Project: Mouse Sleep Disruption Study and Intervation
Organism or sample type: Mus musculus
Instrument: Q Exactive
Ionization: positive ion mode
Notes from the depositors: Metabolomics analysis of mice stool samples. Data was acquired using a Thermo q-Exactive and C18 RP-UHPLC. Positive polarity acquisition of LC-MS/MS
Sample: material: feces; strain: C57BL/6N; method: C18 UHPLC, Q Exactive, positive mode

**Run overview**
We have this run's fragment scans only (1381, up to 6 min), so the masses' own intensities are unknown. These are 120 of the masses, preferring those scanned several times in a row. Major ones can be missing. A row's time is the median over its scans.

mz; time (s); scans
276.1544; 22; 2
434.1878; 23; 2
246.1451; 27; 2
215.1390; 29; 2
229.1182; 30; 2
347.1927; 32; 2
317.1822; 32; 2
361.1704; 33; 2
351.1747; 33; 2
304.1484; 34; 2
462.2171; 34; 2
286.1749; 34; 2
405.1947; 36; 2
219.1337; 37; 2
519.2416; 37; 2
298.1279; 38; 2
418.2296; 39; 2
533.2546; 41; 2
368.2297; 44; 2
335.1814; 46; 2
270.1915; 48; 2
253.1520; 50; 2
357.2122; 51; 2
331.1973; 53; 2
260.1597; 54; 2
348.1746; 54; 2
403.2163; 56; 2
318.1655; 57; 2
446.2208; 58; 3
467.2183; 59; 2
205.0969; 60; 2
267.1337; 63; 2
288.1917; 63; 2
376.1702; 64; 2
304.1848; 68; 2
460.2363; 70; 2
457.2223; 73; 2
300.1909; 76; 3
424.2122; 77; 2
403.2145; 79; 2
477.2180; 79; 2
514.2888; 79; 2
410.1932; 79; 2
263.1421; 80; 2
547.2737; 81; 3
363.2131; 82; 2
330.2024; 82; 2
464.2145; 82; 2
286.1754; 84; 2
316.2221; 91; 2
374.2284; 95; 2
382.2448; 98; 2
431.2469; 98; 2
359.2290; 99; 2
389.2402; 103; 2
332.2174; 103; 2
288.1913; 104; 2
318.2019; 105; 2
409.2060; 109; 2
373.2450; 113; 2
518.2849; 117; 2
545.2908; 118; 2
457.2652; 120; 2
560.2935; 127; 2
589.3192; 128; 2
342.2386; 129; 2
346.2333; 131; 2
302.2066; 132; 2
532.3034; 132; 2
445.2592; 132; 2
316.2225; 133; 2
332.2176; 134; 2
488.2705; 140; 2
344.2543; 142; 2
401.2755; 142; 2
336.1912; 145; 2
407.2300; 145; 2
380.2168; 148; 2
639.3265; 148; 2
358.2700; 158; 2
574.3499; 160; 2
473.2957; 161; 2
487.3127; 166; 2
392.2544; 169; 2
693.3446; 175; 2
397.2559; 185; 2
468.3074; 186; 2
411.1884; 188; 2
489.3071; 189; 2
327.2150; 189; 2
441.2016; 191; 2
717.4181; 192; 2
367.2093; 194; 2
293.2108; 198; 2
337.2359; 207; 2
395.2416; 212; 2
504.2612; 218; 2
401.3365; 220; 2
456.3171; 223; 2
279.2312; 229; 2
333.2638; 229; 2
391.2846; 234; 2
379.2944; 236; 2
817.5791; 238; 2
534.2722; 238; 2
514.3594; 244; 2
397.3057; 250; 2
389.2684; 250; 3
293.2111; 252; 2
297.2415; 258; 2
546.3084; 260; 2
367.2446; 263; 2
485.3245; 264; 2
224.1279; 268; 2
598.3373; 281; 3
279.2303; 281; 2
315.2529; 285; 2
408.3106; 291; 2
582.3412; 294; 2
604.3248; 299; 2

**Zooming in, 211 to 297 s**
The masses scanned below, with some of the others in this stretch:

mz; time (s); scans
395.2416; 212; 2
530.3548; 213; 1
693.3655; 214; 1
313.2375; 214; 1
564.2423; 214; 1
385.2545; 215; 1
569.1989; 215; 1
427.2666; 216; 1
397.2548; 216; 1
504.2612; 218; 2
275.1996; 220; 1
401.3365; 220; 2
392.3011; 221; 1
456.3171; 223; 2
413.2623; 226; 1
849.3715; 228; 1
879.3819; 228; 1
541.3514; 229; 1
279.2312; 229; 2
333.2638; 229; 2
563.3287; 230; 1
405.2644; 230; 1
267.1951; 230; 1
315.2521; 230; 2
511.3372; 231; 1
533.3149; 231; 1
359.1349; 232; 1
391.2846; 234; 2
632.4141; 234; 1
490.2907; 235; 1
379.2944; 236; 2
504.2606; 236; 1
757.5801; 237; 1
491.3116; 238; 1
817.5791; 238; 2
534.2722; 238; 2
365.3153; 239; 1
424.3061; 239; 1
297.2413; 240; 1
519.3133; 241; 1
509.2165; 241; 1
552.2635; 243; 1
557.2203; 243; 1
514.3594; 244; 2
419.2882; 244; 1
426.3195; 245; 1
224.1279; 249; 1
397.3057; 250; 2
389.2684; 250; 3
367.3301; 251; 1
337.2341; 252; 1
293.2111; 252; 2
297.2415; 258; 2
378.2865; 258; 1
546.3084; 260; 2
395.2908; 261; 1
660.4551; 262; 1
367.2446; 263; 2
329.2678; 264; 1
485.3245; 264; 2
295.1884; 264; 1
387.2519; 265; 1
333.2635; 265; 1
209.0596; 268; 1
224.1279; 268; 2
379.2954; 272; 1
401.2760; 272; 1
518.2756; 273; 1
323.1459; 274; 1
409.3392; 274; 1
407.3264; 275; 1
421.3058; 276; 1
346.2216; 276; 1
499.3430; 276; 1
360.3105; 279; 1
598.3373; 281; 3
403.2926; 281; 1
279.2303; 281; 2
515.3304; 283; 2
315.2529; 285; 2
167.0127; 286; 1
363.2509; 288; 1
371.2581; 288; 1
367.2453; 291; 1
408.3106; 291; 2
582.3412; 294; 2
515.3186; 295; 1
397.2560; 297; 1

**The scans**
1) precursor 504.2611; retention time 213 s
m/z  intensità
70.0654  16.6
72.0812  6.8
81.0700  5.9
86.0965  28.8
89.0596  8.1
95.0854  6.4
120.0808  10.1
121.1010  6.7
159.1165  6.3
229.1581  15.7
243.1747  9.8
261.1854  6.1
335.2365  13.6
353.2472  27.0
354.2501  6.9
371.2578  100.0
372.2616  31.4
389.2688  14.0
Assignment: The ion is C24H42NO8S+.

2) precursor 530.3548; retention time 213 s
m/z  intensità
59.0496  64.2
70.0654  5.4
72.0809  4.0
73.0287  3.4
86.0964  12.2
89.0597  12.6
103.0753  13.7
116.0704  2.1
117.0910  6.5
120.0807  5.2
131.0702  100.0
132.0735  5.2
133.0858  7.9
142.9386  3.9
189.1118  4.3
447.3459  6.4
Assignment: Tentative composition C24H52NO11+.
Peak assignments:
- m/z 59.0496 C3H7O+
- m/z 89.0597 C4H9O2+
- m/z 103.0753 C5H11O2+
- m/z 117.0910 C6H13O2+
- m/z 131.0702 C6H11O3+
- m/z 133.0858 C6H13O3+
- m/z 189.1118 C9H17O4+

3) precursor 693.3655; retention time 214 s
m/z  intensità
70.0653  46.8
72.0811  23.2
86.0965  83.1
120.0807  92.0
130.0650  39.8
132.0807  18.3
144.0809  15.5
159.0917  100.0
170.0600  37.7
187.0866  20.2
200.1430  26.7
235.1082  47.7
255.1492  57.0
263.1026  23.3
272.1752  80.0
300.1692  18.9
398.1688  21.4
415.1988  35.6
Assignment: Fragments with one fitting formula: 159.0917 C10H11N2+, 144.0809 C10H10N+, 132.0807 C9H10N+, 130.0650 C9H8N+, 86.0965 C5H12N+, 72.0811 C4H10N+, 70.0653 C4H8N+.

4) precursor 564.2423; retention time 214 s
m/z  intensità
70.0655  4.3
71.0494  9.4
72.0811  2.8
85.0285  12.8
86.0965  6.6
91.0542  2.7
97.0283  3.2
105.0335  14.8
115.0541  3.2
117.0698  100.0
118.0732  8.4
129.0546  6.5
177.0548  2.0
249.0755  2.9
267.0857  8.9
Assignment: [M+NH4]+ of C28H34O11; a weak lead is CC1OC(OCC2OC(OCC=Cc3ccccc3)C(O)C(O)C2OC(=O)c2ccccc2)C(O)C(O)C1O or something close to it. Likely class: Fatty Acyls.
Peak assignments:
- m/z 71.0494 C4H7O+
- m/z 85.0285 C4H5O2+
- m/z 105.0335 C7H5O+
- m/z 117.0698 C9H9+
- m/z 129.0546 C6H9O3+
- m/z 267.0857 C13H15O6+
Candidates for C28H34O11 [M+NH4]+, with the chance of each:
- CC1OC(OCC2OC(OCC=Cc3ccccc3)C(O)C(O)C2OC(=O)c2ccccc2)C(O)C(O)C1O, p=24%
- not listed, p=76%

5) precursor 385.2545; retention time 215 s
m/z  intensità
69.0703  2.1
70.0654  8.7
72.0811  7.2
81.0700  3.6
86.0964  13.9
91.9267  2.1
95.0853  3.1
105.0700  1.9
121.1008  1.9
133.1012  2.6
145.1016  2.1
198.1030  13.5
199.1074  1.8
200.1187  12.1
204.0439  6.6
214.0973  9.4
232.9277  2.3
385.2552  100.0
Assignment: Fragments with one fitting formula: 145.1016 C11H13+, 133.1012 C10H13+, 121.1008 C9H13+, 105.0700 C8H9+, 95.0853 C7H11+, 86.0964 C5H12N+, 81.0700 C6H9+, 72.0811 C4H10N+, 70.0654 C4H8N+, 69.0703 C5H9+.

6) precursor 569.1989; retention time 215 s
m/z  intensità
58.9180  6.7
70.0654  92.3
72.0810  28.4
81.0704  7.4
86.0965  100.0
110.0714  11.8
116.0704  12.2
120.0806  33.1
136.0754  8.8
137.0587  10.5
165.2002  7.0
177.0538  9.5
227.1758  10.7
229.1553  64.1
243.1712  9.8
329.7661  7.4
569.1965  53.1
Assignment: Appears at about the same time as scan 4, and the two masses fit one molecule, C28H34O11, as [M+NH4]+ there and [M+Na]+ here. Without that clue: Fragments with one fitting formula: 116.0704 C5H10NO2+, 86.0965 C5H12N+, 81.0704 C6H9+, 72.0810 C4H10N+, 70.0654 C4H8N+.

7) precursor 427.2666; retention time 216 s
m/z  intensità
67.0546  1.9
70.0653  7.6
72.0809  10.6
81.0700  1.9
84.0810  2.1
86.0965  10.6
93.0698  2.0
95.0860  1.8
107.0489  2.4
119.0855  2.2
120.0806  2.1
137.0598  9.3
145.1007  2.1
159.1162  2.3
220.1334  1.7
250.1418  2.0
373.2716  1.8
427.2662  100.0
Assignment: Fragments with one fitting formula: 159.1162 C12H15+, 145.1007 C11H13+, 119.0855 C9H11+, 95.0860 C7H11+, 93.0698 C7H9+, 86.0965 C5H12N+, 84.0810 C5H10N+, 81.0700 C6H9+, 72.0809 C4H10N+, 70.0653 C4H8N+, 67.0546 C5H7+.

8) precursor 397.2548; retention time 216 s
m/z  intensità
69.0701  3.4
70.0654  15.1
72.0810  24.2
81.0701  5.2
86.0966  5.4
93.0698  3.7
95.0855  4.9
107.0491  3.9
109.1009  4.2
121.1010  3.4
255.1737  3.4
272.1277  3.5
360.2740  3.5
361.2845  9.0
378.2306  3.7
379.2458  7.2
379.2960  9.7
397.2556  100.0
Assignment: Mass differences fit H2O to 379.2458. Fragments with one fitting formula: 121.1010 C9H13+, 109.1009 C8H13+, 95.0855 C7H11+, 93.0698 C7H9+, 86.0966 C5H12N+, 81.0701 C6H9+, 72.0810 C4H10N+, 70.0654 C4H8N+, 69.0701 C5H9+.

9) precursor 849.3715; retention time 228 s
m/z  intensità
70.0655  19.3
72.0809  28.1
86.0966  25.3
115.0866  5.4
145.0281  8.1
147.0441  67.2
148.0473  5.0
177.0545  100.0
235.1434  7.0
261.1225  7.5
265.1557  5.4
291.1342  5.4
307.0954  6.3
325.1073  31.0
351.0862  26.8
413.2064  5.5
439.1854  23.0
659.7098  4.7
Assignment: Tentative composition C47H53N4O11+.
Peak assignments:
- m/z 70.0655 C4H8N+
- m/z 72.0809 C4H10N+
- m/z 86.0966 C5H12N+
- m/z 115.0866 C5H11N2O+
- m/z 145.0281 C9H5O2+
- m/z 147.0441 C9H7O2+
- m/z 177.0545 C10H9O3+
- m/z 235.1434 C13H19N2O2+
- m/z 261.1225 C14H17N2O3+
- m/z 265.1557 C14H21N2O3+
- m/z 291.1342 C15H19N2O4+
- m/z 307.0954 C19H15O4+
- m/z 413.2064 C23H29N2O5+
- m/z 439.1854 C24H27N2O6+

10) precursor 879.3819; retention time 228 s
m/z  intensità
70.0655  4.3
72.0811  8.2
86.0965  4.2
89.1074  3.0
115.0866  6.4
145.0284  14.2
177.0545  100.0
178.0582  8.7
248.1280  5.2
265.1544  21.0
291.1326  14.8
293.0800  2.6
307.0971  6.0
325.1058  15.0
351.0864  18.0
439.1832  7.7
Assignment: Tentative composition C48H55N4O12+.
Peak assignments:
- m/z 70.0655 C4H8N+
- m/z 72.0811 C4H10N+
- m/z 86.0965 C5H12N+
- m/z 115.0866 C5H11N2O+
- m/z 145.0284 C9H5O2+
- m/z 177.0545 C10H9O3+
- m/z 248.1280 C14H18NO3+
- m/z 265.1544 C14H21N2O3+
- m/z 291.1326 C15H19N2O4+
- m/z 325.1058 C19H17O5+

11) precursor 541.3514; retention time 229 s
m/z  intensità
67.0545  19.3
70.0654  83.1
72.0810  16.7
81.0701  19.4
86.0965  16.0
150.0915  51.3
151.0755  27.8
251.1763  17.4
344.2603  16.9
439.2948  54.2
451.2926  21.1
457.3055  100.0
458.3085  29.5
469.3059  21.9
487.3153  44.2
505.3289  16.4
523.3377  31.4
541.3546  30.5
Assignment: Mass differences fit 2 H2O to 505.3289. Fragments with one fitting formula: 150.0915 C9H12NO+, 86.0965 C5H12N+, 81.0701 C6H9+, 72.0810 C4H10N+, 70.0654 C4H8N+, 67.0545 C5H7+.

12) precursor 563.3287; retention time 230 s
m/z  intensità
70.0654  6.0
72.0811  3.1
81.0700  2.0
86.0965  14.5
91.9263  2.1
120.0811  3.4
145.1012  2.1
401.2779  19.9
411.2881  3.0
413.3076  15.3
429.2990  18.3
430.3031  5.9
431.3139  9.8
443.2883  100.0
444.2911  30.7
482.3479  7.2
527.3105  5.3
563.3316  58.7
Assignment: Ranked ion formulas (unconfirmed): C28H48N2NaO8+ 0.11. Mass differences fit C6H10O5 to 401.2779. Fragments with one fitting formula: 86.0965 C5H12N+, 70.0654 C4H8N+.

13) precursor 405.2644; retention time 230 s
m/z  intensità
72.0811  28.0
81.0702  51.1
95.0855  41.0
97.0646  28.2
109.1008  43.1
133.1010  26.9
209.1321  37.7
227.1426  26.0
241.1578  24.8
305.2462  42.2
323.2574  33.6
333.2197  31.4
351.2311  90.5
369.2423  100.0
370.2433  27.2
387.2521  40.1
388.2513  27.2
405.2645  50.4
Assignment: Mass differences fit 2 H2O to 369.2423. Fragments with one fitting formula: 133.1010 C10H13+, 109.1008 C8H13+, 95.0855 C7H11+, 81.0702 C6H9+, 72.0811 C4H10N+.

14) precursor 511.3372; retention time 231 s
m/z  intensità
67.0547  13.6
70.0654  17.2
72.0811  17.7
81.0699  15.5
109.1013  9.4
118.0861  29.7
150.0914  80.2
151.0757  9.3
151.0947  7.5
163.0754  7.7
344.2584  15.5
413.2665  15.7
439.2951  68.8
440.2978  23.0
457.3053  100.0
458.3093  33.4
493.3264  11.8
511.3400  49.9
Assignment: C27H47N2O7+; most likely C27H46N2O7 as [M+H]+. No structure assigned. A better scan would help confirm this.
Peak assignments:
- m/z 67.0547 C5H7+
- m/z 70.0654 C4H8N+
- m/z 72.0811 C4H10N+
- m/z 81.0699 C6H9+
- m/z 109.1013 C8H13+
- m/z 118.0861 C5H12NO2+
- m/z 150.0914 C9H12NO+
- m/z 151.0757 C9H11O2+
- m/z 163.0754 C10H11O2+
- m/z 344.2584 C22H34NO2+ (C5H13NO5 lost)
- m/z 439.2951 C27H39N2O3+
- m/z 457.3053 C27H41N2O4+ (3 H2O lost)
- m/z 493.3264 C27H45N2O6+ (H2O lost)
- m/z 511.3400 precursor

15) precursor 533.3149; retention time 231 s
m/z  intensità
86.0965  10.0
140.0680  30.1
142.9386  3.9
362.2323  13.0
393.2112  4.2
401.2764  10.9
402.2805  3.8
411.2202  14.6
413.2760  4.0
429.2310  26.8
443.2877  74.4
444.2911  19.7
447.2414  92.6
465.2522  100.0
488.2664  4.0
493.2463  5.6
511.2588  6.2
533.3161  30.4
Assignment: Mass differences fit C5H8 to 465.2522. Fragments with one fitting formula: 86.0965 C5H12N+.

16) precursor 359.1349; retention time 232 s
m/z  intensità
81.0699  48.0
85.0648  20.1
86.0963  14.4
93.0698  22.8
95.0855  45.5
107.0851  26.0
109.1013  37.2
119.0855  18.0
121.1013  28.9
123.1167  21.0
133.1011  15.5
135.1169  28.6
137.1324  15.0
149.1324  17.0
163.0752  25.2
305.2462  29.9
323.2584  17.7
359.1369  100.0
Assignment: [M+Na]+ of C20H20N2O3; best candidate, uncertain: COc1cc(C=CC(=O)NCCc2c[nH]c3ccccc23)ccc1O. This ion alone may not settle the call.
Peak assignments:
- m/z 81.0699 C6H9+
- m/z 85.0648 C5H9O+
- m/z 86.0963 C5H12N+
- m/z 93.0698 C7H9+
- m/z 95.0855 C7H11+
- m/z 107.0851 C8H11+
- m/z 109.1013 C8H13+
- m/z 119.0855 C9H11+
- m/z 121.1013 C9H13+
- m/z 123.1167 C9H15+
- m/z 133.1011 C10H13+
- m/z 135.1169 C10H15+
- m/z 163.0752 C10H11O2+ (C10H9N2NaO lost)
- m/z 359.1369 precursor

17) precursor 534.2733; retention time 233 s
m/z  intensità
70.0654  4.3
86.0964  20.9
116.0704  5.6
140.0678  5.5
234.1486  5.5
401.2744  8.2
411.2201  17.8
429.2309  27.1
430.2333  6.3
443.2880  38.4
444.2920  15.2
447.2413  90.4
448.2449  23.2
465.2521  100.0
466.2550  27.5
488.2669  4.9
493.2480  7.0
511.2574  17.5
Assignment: Fragments with one fitting formula: 116.0704 C5H10NO2+, 86.0964 C5H12N+.

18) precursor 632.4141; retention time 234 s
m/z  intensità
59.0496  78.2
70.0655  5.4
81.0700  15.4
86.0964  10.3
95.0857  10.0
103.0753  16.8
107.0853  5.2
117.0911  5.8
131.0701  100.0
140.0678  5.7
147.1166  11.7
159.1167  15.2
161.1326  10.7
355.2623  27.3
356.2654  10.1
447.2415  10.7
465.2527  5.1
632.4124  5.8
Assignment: Tentative composition C36H58NO8+.
Peak assignments:
- m/z 59.0496 C3H7O+
- m/z 70.0655 C4H8N+
- m/z 81.0700 C6H9+
- m/z 86.0964 C5H12N+
- m/z 95.0857 C7H11+
- m/z 103.0753 C5H11O2+
- m/z 107.0853 C8H11+
- m/z 117.0911 C6H13O2+
- m/z 131.0701 C6H11O3+
- m/z 147.1166 C11H15+
- m/z 159.1167 C12H15+
- m/z 161.1326 C12H17+
- m/z 355.2623 C24H35O2+
- m/z 632.4124 precursor
Candidates for C36H54O8 [M+NH4]+, with the chance of each:
- Asiatic acid triacetate, CC(=O)OCC1(C)C(OC(C)=O)C(OC(C)=O)CC2(C)C1CCC1(C)C2CC=C2C3C(C)C(C)CCC3(C(=O)O)CCC21C, p=7%
- CC(=O)OCC1(C)C(OC(C)=O)CCC2(C)C1CCC1(C)C2CC=C2C3CC(C)(C)CCC3(C(=O)O)C(OC(C)=O)CC21C, p=6%
- not listed, p=87%

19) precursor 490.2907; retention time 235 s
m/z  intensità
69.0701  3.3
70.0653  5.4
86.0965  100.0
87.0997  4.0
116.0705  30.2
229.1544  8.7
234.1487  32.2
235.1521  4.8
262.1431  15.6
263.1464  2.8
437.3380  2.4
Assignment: Tentative composition C26H40N3O6+. Likely class: Carboxylic acids and derivatives.
Peak assignments:
- m/z 70.0653 C4H8N+
- m/z 86.0965 C5H12N+
- m/z 116.0705 C5H10NO2+
- m/z 229.1544 C11H21N2O3+
- m/z 234.1487 C14H20NO2+
- m/z 262.1431 C15H20NO3+

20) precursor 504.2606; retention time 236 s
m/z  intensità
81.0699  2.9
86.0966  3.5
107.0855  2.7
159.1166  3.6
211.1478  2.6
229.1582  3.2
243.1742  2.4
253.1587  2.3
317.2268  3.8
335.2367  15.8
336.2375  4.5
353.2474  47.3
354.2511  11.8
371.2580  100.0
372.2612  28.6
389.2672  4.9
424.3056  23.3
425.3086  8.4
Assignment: Tentative composition C24H42NO8S+.

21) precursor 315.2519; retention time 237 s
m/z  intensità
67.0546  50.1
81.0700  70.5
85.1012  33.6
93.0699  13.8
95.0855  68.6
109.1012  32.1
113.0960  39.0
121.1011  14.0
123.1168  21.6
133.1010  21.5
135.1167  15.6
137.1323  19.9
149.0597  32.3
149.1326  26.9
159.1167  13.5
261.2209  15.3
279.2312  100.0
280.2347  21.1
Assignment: C18H35O4+; most likely C18H34O4 as [M+H]+. No structure assigned.
Peak assignments:
- m/z 67.0546 C5H7+
- m/z 81.0700 C6H9+
- m/z 85.1012 C6H13+
- m/z 93.0699 C7H9+
- m/z 95.0855 C7H11+
- m/z 109.1012 C8H13+
- m/z 113.0960 C7H13O+
- m/z 121.1011 C9H13+
- m/z 123.1168 C9H15+ (C9H20O4 lost)
- m/z 133.1010 C10H13+
- m/z 135.1167 C10H15+
- m/z 137.1323 C10H17+ (C8H18O4 lost)
- m/z 149.1326 C11H17+
- m/z 159.1167 C12H15+
- m/z 261.2209 C18H29O+ (3 H2O lost)
- m/z 279.2312 C18H31O2+ (2 H2O lost)

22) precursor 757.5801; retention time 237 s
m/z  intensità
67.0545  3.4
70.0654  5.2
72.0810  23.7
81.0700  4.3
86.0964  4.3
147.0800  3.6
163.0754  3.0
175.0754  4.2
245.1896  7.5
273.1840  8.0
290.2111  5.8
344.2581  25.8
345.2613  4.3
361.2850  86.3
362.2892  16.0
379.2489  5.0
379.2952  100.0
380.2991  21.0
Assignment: Tentative composition C44H77N4O6+.
Peak assignments:
- m/z 70.0654 C4H8N+
- m/z 72.0810 C4H10N+
- m/z 81.0700 C6H9+
- m/z 86.0964 C5H12N+
- m/z 175.0754 C11H11O2+
- m/z 245.1896 C17H25O+
- m/z 273.1840 C18H25O2+
- m/z 290.2111 C18H28NO2+
- m/z 344.2581 C22H34NO2+
- m/z 361.2850 C22H37N2O2+
- m/z 379.2952 C22H39N2O3+

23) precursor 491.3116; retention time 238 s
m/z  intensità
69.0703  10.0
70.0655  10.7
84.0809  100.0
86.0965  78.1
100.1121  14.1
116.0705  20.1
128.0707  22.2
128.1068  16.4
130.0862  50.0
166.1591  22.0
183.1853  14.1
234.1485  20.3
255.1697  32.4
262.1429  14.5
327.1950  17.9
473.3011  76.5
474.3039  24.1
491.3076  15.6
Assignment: Tentative composition C27H43N2O6+.
Peak assignments:
- m/z 69.0703 C5H9+
- m/z 70.0655 C4H8N+
- m/z 84.0809 C5H10N+
- m/z 86.0965 C5H12N+
- m/z 100.1121 C6H14N+
- m/z 116.0705 C5H10NO2+
- m/z 128.0707 C6H10NO2+
- m/z 128.1068 C7H14NO+
- m/z 130.0862 C6H12NO2+
- m/z 166.1591 C11H20N+
- m/z 183.1853 C11H23N2+
- m/z 234.1485 C14H20NO2+
- m/z 255.1697 C13H23N2O3+
- m/z 262.1429 C15H20NO3+
- m/z 327.1950 C21H27O3+ (C6H16N2O3 lost)
- m/z 473.3011 C27H41N2O5+ (H2O lost)
- m/z 491.3076 precursor

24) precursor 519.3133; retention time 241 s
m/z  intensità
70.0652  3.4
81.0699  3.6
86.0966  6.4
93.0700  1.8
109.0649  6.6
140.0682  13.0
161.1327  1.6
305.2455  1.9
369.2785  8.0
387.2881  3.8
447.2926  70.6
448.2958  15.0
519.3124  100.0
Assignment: C24H48NaO10+; most likely C24H48O10 as [M+Na]+. No structure assigned. This ion alone may not settle the call.
Peak assignments:
- m/z 81.0699 C6H9+
- m/z 109.0649 C7H9O+
- m/z 519.3124 precursor

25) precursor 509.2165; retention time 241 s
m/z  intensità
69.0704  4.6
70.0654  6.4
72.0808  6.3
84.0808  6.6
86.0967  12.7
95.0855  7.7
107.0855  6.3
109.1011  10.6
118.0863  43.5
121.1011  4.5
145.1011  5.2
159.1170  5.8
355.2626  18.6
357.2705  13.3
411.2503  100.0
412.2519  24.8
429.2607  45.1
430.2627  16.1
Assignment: Mass differences fit SO3 to 429.2607. Fragments with one fitting formula: 159.1170 C12H15+, 145.1011 C11H13+, 118.0863 C5H12NO2+, 109.1011 C8H13+, 107.0855 C8H11+, 95.0855 C7H11+, 86.0967 C5H12N+, 84.0808 C5H10N+, 72.0808 C4H10N+, 70.0654 C4H8N+.

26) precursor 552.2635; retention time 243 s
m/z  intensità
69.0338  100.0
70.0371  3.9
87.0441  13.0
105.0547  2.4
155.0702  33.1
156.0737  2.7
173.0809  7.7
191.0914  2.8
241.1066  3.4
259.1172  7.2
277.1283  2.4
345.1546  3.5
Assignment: Likely CC(O)CC(=O)OC(C)CC(=O)OC(C)CC(=O)OC(C)CC(=O)OC(C)CC(=O)OC(C)CC(=O)O (C24H38O13, [M+NH4]+). Likely class: Carboxylic acids and derivatives.
Peak assignments:
- m/z 69.0338 C4H5O+
- m/z 87.0441 C4H7O2+
- m/z 155.0702 C8H11O3+
- m/z 173.0809 C8H13O4+
- m/z 259.1172 C12H19O6+
Candidates for C24H38O13 [M+NH4]+, with the chance of each:
- CC(O)CC(=O)OC(C)CC(=O)OC(C)CC(=O)OC(C)CC(=O)OC(C)CC(=O)OC(C)CC(=O)O, p=79%
- not listed, p=21%

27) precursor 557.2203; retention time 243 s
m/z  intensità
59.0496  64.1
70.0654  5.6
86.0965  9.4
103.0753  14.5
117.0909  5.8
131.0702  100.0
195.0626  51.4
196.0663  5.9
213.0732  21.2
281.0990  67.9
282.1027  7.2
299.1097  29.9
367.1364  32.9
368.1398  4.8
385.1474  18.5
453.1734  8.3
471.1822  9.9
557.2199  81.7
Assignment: Comes out with scan 26, and the two masses fit one molecule, C24H38O13, as [M+NH4]+ there and [M+Na]+ here. Likely CC(O)CC(=O)OC(C)CC(=O)OC(C)CC(=O)OC(C)CC(=O)OC(C)CC(=O)OC(C)CC(=O)O (C24H38O13, [M+Na]+). Likely class: Carboxylic acids and derivatives.
Peak assignments:
- m/z 59.0496 C3H7O+
- m/z 103.0753 C5H11O2+
- m/z 117.0909 C6H13O2+
- m/z 131.0702 C6H11O3+ from *C(C)OC(=O)CC(C)O
- m/z 195.0626 C8H12NaO4+
- m/z 213.0732 C8H14NaO5+
- m/z 281.0990 C12H18NaO6+
- m/z 299.1097 C12H20NaO7+
- m/z 471.1822 C20H32NaO11+ (C4H6O2 lost)
- m/z 557.2199 precursor
Candidates for C24H38O13 [M+Na]+, with the chance of each:
- CC(O)CC(=O)OC(C)CC(=O)OC(C)CC(=O)OC(C)CC(=O)OC(C)CC(=O)OC(C)CC(=O)O, p=75%
- not listed, p=25%

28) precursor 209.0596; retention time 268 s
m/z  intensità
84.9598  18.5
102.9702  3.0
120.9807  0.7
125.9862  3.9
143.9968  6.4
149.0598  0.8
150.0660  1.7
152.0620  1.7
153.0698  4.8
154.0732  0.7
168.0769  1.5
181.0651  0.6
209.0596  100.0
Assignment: Likely calcium adduct ion: CaC8H13N2O2+.

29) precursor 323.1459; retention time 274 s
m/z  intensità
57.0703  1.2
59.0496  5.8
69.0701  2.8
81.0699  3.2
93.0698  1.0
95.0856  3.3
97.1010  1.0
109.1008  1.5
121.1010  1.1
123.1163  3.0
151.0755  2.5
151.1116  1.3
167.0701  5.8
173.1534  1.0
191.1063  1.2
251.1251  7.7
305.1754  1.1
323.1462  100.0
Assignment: Tentative composition C15H24NaO6+.
Peak assignments:
- m/z 57.0703 C4H9+
- m/z 59.0496 C3H7O+
- m/z 69.0701 C5H9+
- m/z 81.0699 C6H9+
- m/z 93.0698 C7H9+
- m/z 95.0856 C7H11+
- m/z 97.1010 C7H13+
- m/z 109.1008 C8H13+
- m/z 121.1010 C9H13+
- m/z 123.1163 C9H15+
- m/z 151.0755 C9H11O2+ (C6H13NaO4 lost)
- m/z 151.1116 C10H15O+ (C5H9NaO5 lost)
- m/z 167.0701 C9H11O3+ (C6H13NaO3 lost)
- m/z 173.1534 C10H21O2+ (C5H3NaO4 lost)
- m/z 191.1063 C12H15O2+
- m/z 251.1251 C12H20NaO4+ (C3H4O2 lost)
- m/z 323.1462 precursor

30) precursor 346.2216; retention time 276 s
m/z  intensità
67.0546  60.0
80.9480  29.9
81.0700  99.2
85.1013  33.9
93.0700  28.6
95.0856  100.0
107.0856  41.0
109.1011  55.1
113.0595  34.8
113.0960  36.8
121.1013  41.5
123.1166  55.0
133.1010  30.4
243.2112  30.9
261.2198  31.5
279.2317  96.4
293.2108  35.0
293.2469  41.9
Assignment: Fragments with one fitting formula: 133.1010 C10H13+, 123.1166 C9H15+, 121.1013 C9H13+, 109.1011 C8H13+, 107.0856 C8H11+, 95.0856 C7H11+, 93.0700 C7H9+, 85.1013 C6H13+, 81.0700 C6H9+, 67.0546 C5H7+.

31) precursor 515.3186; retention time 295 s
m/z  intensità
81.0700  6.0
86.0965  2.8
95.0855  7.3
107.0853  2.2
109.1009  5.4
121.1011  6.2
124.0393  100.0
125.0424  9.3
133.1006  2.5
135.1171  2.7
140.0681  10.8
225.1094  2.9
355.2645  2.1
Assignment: Fragments with one fitting formula: 121.1011 C9H13+, 109.1009 C8H13+, 95.0855 C7H11+, 81.0700 C6H9+.

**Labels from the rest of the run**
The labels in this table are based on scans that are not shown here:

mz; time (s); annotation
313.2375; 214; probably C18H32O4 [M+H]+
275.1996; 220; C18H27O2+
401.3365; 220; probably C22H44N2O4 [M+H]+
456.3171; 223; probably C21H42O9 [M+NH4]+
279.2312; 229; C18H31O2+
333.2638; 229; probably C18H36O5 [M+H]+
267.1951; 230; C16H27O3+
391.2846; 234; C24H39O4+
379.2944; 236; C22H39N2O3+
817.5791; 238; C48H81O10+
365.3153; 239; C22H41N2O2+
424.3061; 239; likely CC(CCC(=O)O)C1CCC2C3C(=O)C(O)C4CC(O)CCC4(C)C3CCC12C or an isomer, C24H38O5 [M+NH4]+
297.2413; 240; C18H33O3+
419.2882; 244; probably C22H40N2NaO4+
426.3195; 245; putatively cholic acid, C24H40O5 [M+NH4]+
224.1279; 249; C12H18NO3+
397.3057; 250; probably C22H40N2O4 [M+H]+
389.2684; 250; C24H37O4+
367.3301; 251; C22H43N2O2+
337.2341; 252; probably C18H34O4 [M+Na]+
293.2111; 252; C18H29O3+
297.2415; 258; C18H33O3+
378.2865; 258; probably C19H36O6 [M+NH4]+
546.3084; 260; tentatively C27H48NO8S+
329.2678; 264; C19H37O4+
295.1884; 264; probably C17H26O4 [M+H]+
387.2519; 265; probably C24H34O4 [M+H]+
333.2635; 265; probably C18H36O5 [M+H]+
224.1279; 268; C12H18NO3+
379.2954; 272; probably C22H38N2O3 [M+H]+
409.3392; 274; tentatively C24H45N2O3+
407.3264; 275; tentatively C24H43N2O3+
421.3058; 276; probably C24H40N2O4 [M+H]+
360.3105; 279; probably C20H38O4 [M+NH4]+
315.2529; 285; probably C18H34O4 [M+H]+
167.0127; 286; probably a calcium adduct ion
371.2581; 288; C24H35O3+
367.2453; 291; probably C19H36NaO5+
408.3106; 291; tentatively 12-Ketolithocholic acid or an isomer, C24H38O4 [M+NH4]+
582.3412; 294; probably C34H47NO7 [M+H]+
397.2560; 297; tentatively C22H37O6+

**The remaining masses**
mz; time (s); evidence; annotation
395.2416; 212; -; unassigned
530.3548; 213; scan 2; tentatively C24H52NO11+
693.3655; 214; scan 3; unassigned
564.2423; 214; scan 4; tentatively CC1OC(OCC2OC(OCC=Cc3ccccc3)C(O)C(O)C2OC(=O)c2ccccc2)C(O)C(O)C1O or an isomer, C28H34O11 [M+NH4]+
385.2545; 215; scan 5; unassigned
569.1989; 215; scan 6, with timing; probably [M+Na]+ of the molecule that gives 564.2423 (C28H34O11)
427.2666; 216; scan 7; unassigned
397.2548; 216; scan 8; unassigned
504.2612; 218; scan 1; probably C24H42NO8S+
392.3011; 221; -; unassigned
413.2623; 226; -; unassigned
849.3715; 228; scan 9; tentatively C47H53N4O11+
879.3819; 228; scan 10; tentatively C48H55N4O12+
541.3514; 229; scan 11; unassigned
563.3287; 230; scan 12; unassigned
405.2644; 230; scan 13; unassigned
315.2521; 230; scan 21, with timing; probably [M+H-H2O]+ of the molecule that gives 333.2638 (C18H36O5)
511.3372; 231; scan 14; probably C27H46N2O7 [M+H]+
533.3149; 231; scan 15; unassigned
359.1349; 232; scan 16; tentatively COc1cc(C=CC(=O)NCCc2c[nH]c3ccccc23)ccc1O, C20H20N2O3 [M+Na]+
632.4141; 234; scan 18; tentatively C36H58NO8+
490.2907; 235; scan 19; tentatively C26H40N3O6+
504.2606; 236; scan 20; tentatively C24H42NO8S+
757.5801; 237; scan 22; tentatively C44H77N4O6+
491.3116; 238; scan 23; tentatively C27H43N2O6+
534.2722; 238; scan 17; unassigned
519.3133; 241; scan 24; probably C24H48O10 [M+Na]+
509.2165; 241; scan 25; unassigned
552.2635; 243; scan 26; likely CC(O)CC(=O)OC(C)CC(=O)OC(C)CC(=O)OC(C)CC(=O)OC(C)CC(=O)OC(C)CC(=O)O, C24H38O13 [M+NH4]+, usually a lab contaminant
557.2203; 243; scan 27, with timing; probably [M+Na]+ of the molecule that gives 552.2635 (C24H38O13), usually a lab contaminant
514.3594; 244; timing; probably [M+NH4]+ of the molecule that gives 519.3133 (C24H48O10)
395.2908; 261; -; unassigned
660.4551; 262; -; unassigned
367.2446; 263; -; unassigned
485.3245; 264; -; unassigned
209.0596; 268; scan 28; probably a calcium adduct ion
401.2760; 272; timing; probably [M+Na]+ of the molecule that gives 379.2954 (C22H38N2O3)
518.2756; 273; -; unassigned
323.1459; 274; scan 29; tentatively C15H24NaO6+
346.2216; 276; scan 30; unassigned
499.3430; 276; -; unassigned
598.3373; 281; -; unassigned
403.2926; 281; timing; probably [M+H-H2O]+ of the molecule that gives 421.3058 (C24H40N2O4)
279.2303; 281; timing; probably [M+H-2H2O]+ of the molecule that gives 315.2529 (C18H34O4)
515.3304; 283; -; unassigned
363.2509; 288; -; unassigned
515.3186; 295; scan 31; unassigned

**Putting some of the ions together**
- At 214 s, 2 masses probably come from one molecule, tentatively CC1OC(OCC2OC(OCC=Cc3ccccc3)C(O)C(O)C2OC(=O)c2ccccc2)C(O)C(O)C1O or an isomer (C28H34O11): 564.2423 [M+NH4]+ and 569.1989 [M+Na]+.
- At 229 s, 2 masses probably come from one molecule, C18H36O5: 333.2638 [M+H]+ and 315.2521 [M+H-H2O]+.
- At 241 s, 2 masses probably come from one molecule, C24H48O10: 519.3133 [M+Na]+ and 514.3594 [M+NH4]+.
- At 243 s, 2 masses probably come from one molecule, likely CC(O)CC(=O)OC(C)CC(=O)OC(C)CC(=O)OC(C)CC(=O)OC(C)CC(=O)OC(C)CC(=O)O (C24H38O13), usually a lab contaminant: 552.2635 [M+NH4]+ and 557.2203 [M+Na]+.
- At 272 s, 2 masses probably come from one molecule, C22H38N2O3: 379.2954 [M+H]+ and 401.2760 [M+Na]+.
- At 276 s, 2 masses probably come from one molecule, C24H40N2O4: 421.3058 [M+H]+ and 403.2926 [M+H-H2O]+.
- At 285 s, 2 masses probably come from one molecule, C18H34O4: 315.2529 [M+H]+ and 279.2303 [M+H-2H2O]+.